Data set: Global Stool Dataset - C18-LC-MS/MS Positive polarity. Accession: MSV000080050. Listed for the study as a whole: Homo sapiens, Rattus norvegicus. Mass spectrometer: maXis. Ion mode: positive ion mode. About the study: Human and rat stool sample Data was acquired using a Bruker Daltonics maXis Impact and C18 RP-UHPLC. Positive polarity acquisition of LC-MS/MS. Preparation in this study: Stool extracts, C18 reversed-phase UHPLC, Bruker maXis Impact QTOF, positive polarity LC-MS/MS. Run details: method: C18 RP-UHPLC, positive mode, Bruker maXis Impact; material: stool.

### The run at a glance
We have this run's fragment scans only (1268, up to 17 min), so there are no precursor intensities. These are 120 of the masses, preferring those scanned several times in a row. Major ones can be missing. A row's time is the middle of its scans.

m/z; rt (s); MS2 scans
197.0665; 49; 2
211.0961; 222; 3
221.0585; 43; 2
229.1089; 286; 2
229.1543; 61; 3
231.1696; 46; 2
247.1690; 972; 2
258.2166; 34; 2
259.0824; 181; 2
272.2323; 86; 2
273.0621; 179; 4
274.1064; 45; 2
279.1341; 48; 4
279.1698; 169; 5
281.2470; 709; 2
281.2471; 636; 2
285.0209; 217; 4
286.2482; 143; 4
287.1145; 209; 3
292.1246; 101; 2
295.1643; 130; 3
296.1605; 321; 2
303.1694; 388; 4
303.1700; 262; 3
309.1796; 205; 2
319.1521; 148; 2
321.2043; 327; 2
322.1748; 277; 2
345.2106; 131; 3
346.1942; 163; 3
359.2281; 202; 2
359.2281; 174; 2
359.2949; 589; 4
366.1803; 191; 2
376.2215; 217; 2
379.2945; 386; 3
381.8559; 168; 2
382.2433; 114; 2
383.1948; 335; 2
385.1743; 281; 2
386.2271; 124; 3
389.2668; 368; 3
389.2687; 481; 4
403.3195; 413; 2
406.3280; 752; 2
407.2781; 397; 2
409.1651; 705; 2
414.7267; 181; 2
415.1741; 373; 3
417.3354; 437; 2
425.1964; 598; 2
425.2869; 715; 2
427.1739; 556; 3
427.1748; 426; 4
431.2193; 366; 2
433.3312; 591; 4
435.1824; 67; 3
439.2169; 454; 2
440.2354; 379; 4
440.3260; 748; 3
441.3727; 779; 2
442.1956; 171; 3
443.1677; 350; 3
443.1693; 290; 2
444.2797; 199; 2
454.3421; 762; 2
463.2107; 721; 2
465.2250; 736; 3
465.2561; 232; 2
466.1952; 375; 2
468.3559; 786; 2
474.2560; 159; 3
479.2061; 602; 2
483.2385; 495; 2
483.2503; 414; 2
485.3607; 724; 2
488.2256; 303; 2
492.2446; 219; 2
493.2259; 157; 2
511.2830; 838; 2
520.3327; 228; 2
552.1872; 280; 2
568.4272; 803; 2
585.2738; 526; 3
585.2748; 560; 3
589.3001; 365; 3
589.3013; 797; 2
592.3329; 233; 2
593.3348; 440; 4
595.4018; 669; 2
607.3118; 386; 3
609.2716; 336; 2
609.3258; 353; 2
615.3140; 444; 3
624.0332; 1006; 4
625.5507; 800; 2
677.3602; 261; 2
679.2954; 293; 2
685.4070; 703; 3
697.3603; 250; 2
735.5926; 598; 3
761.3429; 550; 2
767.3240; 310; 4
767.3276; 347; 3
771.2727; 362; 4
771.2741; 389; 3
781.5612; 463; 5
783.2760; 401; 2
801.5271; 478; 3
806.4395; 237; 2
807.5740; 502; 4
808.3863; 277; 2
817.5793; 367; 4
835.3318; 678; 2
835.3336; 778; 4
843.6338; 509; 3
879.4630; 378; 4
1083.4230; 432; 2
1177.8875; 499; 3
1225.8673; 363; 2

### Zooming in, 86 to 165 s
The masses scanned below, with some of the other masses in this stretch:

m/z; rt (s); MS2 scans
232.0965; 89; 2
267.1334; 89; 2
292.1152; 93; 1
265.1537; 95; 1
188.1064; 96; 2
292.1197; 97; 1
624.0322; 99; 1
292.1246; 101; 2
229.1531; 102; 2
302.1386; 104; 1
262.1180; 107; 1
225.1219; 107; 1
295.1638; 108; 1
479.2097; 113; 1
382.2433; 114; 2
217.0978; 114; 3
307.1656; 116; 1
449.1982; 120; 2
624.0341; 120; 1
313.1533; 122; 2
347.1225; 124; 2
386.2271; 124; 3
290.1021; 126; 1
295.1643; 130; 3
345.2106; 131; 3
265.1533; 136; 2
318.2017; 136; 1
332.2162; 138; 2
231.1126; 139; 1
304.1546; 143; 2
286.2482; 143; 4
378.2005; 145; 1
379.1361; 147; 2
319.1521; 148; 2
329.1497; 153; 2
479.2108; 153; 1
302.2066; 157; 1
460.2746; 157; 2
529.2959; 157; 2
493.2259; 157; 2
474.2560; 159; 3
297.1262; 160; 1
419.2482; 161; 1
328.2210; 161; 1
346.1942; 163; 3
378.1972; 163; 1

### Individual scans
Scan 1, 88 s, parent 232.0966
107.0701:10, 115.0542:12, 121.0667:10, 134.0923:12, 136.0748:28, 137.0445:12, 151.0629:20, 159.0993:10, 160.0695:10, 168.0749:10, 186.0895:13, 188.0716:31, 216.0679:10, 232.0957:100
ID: Ion formula probably C13H14NO3+.

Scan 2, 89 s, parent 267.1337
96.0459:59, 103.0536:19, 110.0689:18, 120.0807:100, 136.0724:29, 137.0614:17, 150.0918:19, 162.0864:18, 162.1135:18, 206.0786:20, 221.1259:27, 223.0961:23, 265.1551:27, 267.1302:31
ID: Ion formula probably C13H19N2O4+. The call may need more than this one scan.

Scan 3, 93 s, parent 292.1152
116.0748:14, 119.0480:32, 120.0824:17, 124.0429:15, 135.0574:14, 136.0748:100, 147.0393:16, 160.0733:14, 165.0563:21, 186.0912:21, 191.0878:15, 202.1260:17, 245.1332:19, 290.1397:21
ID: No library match. No confident formula. Precursor loses C5H8O4 to 160.0733.

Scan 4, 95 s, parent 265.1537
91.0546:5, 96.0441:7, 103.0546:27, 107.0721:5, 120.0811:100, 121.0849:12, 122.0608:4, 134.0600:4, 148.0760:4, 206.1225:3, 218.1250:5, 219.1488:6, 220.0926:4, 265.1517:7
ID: Ion C14H21N2O3+, likely [M+H]+ of C14H20N2O3; structure open. Estimated probability 1.00. Likely class: Carboxylic acids and derivatives.
Ranked candidates for C14H20N2O3 [M+H]+: Phenylalanylvaline, CC(C)C(NC(=O)C(N)Cc1ccccc1)C(=O)O 18% | not listed 82%
Fragment ions: 91.0546 = C7H7+ | 96.0441 = C5H6NO+ | 103.0546 = C8H7+ | 120.0811 = C8H10N+ | 219.1488 = C13H19N2O+

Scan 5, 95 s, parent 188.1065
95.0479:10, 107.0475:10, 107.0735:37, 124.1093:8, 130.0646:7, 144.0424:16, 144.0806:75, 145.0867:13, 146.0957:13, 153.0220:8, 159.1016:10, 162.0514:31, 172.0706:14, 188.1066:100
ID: Ion C12H14NO+, likely [M+H]+ of C12H13NO; structure open. Estimated probability 0.79.
Fragment ions: 95.0479 = C6H7O+ | 107.0475 = C7H7O+ | 107.0735 = C7H9N+• | 130.0646 = C9H8N+ | 144.0806 = C10H10N+ | 146.0957 = C10H12N+ | 188.1066 = C12H14NO+ precursor

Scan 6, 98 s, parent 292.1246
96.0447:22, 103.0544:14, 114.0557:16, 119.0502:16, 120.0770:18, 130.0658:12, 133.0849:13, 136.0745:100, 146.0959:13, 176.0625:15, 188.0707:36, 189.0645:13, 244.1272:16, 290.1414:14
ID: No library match. No confident formula.

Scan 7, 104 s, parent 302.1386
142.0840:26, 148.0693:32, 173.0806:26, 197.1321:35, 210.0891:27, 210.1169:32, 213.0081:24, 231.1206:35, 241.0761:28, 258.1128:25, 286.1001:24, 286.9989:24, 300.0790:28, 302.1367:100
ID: The ion is C17H20NO4+. This scan alone may not settle the call. Much of the strong signal is not assigned to this ion.

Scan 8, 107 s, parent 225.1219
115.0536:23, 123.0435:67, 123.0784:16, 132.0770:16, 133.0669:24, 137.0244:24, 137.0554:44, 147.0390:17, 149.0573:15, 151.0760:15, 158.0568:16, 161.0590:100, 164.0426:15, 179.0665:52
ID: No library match. No confident formula.

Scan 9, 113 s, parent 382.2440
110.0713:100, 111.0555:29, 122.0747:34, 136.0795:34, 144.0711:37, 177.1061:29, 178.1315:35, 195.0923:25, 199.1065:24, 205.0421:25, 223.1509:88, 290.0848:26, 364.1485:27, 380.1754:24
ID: Ion formula probably C18H32N5O4+.

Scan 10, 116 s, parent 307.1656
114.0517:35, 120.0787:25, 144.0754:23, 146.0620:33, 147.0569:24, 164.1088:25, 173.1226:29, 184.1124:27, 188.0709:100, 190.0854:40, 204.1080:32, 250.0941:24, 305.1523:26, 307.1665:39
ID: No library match. No confident formula.

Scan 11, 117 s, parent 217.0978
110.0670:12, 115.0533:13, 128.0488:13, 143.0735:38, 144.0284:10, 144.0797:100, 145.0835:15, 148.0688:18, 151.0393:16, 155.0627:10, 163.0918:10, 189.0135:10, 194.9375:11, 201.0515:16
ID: Ion formula probably C12H13N2O2+.

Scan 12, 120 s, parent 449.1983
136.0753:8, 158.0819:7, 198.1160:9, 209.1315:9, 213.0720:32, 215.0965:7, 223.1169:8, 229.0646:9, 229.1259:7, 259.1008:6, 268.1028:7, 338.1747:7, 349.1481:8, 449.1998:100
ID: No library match. No confident formula.

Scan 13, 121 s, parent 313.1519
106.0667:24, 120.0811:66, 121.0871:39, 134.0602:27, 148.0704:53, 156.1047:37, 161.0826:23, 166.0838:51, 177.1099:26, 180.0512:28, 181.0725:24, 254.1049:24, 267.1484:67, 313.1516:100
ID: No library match. No confident formula. Small ions: 120.0811 C8H10N+. Commonly read as 120.0811 (phenylalanine immonium), though other structures fit.

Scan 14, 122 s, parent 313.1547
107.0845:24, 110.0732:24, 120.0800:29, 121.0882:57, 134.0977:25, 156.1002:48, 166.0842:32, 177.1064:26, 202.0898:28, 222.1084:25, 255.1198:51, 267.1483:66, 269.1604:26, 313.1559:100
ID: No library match. No confident formula. Precursor loses CH2O2 to 267.1483. Small ions: 120.0800 C8H10N+, 107.0845 C8H11+. Commonly read as 120.0800 (phenylalanine immonium), though other structures fit.

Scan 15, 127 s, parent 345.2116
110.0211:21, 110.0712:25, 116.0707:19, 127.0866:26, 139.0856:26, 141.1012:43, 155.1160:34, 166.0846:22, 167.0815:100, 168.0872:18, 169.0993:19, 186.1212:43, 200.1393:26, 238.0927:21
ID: Ion C15H29N4O5+, likely [M+H]+ of C15H28N4O5; structure open. This scan alone may not settle the call. Estimated probability 0.75.
Fragment ions: 110.0712 = C5H8N3+ | 116.0707 = C5H10NO2+ | 127.0866 = C6H11N2O+ | 139.0856 = C7H11N2O+ | 141.1012 = C7H13N2O+ | 155.1160 = C8H15N2O+ | 166.0846 = C9H12NO2+ | 167.0815 = C8H11N2O2+ | 169.0993 = C13H13+ | 200.1393 = C9H18N3O2+

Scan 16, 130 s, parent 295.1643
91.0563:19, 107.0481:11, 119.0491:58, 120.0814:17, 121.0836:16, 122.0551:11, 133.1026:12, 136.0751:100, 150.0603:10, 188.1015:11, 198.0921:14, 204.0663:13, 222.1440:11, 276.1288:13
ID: Ion C15H23N2O4+, likely [M+H]+ of C15H22N2O4; structure open. Estimated probability 0.82. Likely class: Carboxylic acids and derivatives.
Fragment ions: 107.0481 = C7H7O+ | 119.0491 = C8H7O+ | 120.0814 = C8H10N+ | 136.0751 = C8H10NO+

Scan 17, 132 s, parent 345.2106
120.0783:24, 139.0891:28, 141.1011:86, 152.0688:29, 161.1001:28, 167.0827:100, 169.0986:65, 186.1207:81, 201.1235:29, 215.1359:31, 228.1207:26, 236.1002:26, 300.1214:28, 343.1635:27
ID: Ion formula probably C15H29N4O5+. This scan alone may not settle the call.

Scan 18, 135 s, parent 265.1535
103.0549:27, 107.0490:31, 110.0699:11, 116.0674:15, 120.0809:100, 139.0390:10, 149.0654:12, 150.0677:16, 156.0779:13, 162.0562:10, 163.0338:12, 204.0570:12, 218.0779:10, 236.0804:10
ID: Ion C14H21N2O3+, likely [M+H]+ of C14H20N2O3; structure open. Estimated probability 0.75.
Fragment ions: 107.0490 = C7H7O+ | 120.0809 = C8H10N+ | 139.0390 = C7H7O3+ | 150.0677 = C9H10O2+•

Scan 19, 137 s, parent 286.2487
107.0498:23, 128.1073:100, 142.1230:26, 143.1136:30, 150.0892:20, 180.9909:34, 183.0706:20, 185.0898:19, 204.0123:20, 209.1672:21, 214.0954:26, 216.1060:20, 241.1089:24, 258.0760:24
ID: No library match. No confident formula. Small ions: 142.1230 C8H16NO+, 128.1073 C7H14NO+.

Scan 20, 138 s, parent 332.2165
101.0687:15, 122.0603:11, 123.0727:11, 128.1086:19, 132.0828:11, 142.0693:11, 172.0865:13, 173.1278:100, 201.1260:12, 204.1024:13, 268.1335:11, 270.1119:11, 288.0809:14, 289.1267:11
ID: Ion C15H30N3O5+, likely [M+H]+ of C15H29N3O5; structure open. This scan alone may not settle the call. Estimated probability 0.91.
Fragment ions: 122.0603 = C7H8NO+ | 172.0865 = C10H10N3+ | 173.1278 = C8H17N2O2+ | 201.1260 = C14H17O+

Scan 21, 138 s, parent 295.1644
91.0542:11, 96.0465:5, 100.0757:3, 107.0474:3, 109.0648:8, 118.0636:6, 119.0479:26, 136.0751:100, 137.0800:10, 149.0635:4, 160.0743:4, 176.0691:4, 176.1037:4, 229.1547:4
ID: [M+H]+ of C15H22N2O4; probably H-Tyr-Leu-OH, CC(C)CC(NC(=O)C(N)Cc1ccc(O)cc1)C(=O)O or a near isomer. Estimated probability 0.90. Likely class: Carboxylic acids and derivatives.
Ranked candidates for C15H22N2O4 [M+H]+: H-Tyr-Leu-OH, CC(C)CC(NC(=O)C(N)Cc1ccc(O)cc1)C(=O)O 38% | H-Tyr-Ile-OH, CCC(C)C(NC(=O)C(N)Cc1ccc(O)cc1)C(=O)O 9% | not listed 53%
Fragment ions: 91.0542 = C7H7+ | 109.0648 = C7H9O+ | 118.0636 = C8H8N+ | 119.0479 = C8H7O+ | 136.0751 = C8H10NO+ | 229.1547 = C11H21N2O3+

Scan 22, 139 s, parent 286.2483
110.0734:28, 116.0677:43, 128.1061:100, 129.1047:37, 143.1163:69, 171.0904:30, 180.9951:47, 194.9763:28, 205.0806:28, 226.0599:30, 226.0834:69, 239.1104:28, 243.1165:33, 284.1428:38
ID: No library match. No confident formula.

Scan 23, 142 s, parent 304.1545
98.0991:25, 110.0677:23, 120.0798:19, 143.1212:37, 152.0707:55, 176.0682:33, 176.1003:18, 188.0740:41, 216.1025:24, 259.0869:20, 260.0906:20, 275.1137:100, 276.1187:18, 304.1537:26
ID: Ion formula probably C17H22NO4+. Much of the strong signal is not assigned to this ion.

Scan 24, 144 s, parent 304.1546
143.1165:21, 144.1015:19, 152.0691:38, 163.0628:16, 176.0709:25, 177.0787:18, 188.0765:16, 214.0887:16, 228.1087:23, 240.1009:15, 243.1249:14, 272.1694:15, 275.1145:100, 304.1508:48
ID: Ion formula probably C17H22NO4+. Estimated probability 0.80.
Fragment ions: 144.1015 = C7H14NO2+ | 152.0691 = C8H10NO2+ | 163.0628 = C9H9NO2+• | 176.0709 = C10H10NO2+ | 177.0787 = C10H11NO2+• | 240.1009 = C15H14NO2+ | 243.1249 = C15H17NO2+• | 275.1145 = C15H17NO4+• | 304.1508 = C17H22NO4+ precursor

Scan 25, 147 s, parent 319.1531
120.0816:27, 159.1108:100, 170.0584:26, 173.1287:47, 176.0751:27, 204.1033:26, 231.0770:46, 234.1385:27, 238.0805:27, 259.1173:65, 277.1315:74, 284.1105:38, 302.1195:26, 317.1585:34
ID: Ion formula probably C14H19N6O3+. This scan alone may not settle the call.

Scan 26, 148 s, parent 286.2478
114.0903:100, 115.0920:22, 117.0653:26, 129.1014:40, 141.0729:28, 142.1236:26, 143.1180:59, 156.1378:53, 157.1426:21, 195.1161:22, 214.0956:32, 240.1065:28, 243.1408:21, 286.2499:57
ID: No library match. No confident formula. Small ions: 143.1180 C7H15N2O+.

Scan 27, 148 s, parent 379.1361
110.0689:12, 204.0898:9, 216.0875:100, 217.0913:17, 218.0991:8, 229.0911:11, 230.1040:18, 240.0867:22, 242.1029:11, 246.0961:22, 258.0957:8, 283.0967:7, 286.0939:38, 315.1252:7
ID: Ion C15H19N6O6+, likely [M+H]+ of C15H18N6O6; structure open. This scan alone may not settle the call. Estimated probability 0.85.
Ranked candidates for C15H18N6O6 [M+H]+: COC(=O)NC(C(=O)O)C(O)Cc1c(C)nc2n(C)c3nc[nH]c3c(=O)n12 (in silico) 18% | not listed 82%
Fragment ions: 216.0875 = C10H10N5O+ | 229.0911 = C8H13N4O4+ | 286.0939 = C13H12N5O3+

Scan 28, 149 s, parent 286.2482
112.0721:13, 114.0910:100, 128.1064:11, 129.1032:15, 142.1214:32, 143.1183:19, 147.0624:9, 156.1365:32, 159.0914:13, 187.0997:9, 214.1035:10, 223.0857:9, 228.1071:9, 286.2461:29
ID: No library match. Candidate ion formulas, none certain: C15H32N3O2+, score 0.48. Small ions: 143.1183 C7H15N2O+.

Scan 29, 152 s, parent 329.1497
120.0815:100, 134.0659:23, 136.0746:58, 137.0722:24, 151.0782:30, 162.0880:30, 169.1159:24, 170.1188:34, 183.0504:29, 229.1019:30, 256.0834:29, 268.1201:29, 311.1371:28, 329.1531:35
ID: Ion C18H21N2O4+, likely [M+H]+ of C18H20N2O4; structure open.

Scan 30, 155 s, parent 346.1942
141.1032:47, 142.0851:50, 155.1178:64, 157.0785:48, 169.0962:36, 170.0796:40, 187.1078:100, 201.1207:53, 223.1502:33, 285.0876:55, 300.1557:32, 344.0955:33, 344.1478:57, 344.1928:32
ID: Ion formula probably C15H28N3O6+. This scan alone may not settle the call.

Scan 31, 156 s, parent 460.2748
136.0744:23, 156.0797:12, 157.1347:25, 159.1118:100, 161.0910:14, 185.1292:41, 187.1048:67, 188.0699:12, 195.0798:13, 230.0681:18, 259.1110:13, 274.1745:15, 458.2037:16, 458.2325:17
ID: Ion C20H38N5O7+, likely [M+H]+ of C20H37N5O7; structure open. This scan alone may not settle the call. Estimated probability 0.79.
Fragment ions: 136.0744 = C8H10NO+ | 156.0797 = C11H10N+ | 159.1118 = C7H15N2O2+ | 161.0910 = C6H13N2O3+ | 188.0699 = C11H10NO2+ | 195.0798 = C14H11O+ | 230.0681 = C12H10N2O3+• | 274.1745 = C12H24N3O4+

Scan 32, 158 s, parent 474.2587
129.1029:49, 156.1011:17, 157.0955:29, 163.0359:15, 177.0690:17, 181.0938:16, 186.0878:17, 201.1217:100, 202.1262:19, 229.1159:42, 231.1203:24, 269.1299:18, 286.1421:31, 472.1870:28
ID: Ion formula probably C20H36N5O8+. This scan alone may not settle the call. Estimated probability 0.68.
Fragment ions: 156.1011 = C8H14NO2+ | 157.0955 = C7H13N2O2+ | 163.0359 = C7H5N3O2+• | 177.0690 = C14H9+ | 201.1217 = C9H17N2O3+ | 286.1421 = C17H20NO3+

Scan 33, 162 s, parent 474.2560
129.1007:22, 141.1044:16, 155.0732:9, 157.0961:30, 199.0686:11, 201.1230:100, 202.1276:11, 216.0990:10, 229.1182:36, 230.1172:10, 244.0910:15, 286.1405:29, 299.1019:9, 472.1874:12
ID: Ion C20H36N5O8+, likely [M+H]+ of C20H35N5O8; structure open. This scan alone may not settle the call. Estimated probability 0.89.
Fragment ions: 129.1007 = C6H13N2O+ | 157.0961 = C7H13N2O2+ | 201.1230 = C9H17N2O3+ | 229.1182 = C10H17N2O4+ | 230.1172 = C14H16NO2+ | 244.0910 = C9H14N3O5+ | 286.1405 = C17H20NO3+

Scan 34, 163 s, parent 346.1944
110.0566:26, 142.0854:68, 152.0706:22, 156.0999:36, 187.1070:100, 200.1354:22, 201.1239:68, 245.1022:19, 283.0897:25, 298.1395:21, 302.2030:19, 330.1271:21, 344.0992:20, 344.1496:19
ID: Ion formula probably C15H28N3O6+. This scan alone may not settle the call.

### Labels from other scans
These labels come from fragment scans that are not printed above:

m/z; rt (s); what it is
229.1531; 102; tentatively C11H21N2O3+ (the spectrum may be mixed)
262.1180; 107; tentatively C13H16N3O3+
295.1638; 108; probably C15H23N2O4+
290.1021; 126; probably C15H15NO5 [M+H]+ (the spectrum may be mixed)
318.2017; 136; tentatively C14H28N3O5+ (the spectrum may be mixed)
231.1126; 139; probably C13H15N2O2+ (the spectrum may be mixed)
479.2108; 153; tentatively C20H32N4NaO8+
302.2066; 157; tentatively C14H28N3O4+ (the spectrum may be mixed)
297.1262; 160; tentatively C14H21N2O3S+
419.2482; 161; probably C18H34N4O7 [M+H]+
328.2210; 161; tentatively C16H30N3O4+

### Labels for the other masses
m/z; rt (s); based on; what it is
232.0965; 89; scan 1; tentatively C13H14NO3+
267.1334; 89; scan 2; tentatively C13H19N2O4+
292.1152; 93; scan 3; not assigned
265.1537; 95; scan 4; probably C14H20N2O3 [M+H]+
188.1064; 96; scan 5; probably C12H13NO [M+H]+
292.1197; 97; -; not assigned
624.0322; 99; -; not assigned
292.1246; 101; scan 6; not assigned
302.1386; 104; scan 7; probably C17H20NO4+ (the spectrum may be mixed)
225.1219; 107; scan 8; not assigned
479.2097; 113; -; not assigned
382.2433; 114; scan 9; tentatively C18H32N5O4+
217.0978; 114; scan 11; tentatively C12H13N2O2+
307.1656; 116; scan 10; not assigned
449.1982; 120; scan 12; not assigned
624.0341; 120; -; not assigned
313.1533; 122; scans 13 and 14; not assigned
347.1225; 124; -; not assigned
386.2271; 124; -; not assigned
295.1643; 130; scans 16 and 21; likely H-Tyr-Leu-OH or an isomer, C15H22N2O4 [M+H]+
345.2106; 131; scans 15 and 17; probably C15H28N4O5 [M+H]+
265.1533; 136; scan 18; probably C14H20N2O3 [M+H]+
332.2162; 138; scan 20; probably C15H29N3O5 [M+H]+
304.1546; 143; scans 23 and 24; tentatively C17H22NO4+ (the spectrum may be mixed)
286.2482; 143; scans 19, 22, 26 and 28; not assigned
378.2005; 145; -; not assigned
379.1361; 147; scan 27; probably C15H18N6O6 [M+H]+
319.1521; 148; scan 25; tentatively C14H19N6O3+
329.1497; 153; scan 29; probably C18H20N2O4 [M+H]+
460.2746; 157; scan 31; probably C20H37N5O7 [M+H]+
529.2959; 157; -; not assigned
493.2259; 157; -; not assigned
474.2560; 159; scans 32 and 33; probably C20H35N5O8 [M+H]+
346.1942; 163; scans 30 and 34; tentatively C15H28N3O6+
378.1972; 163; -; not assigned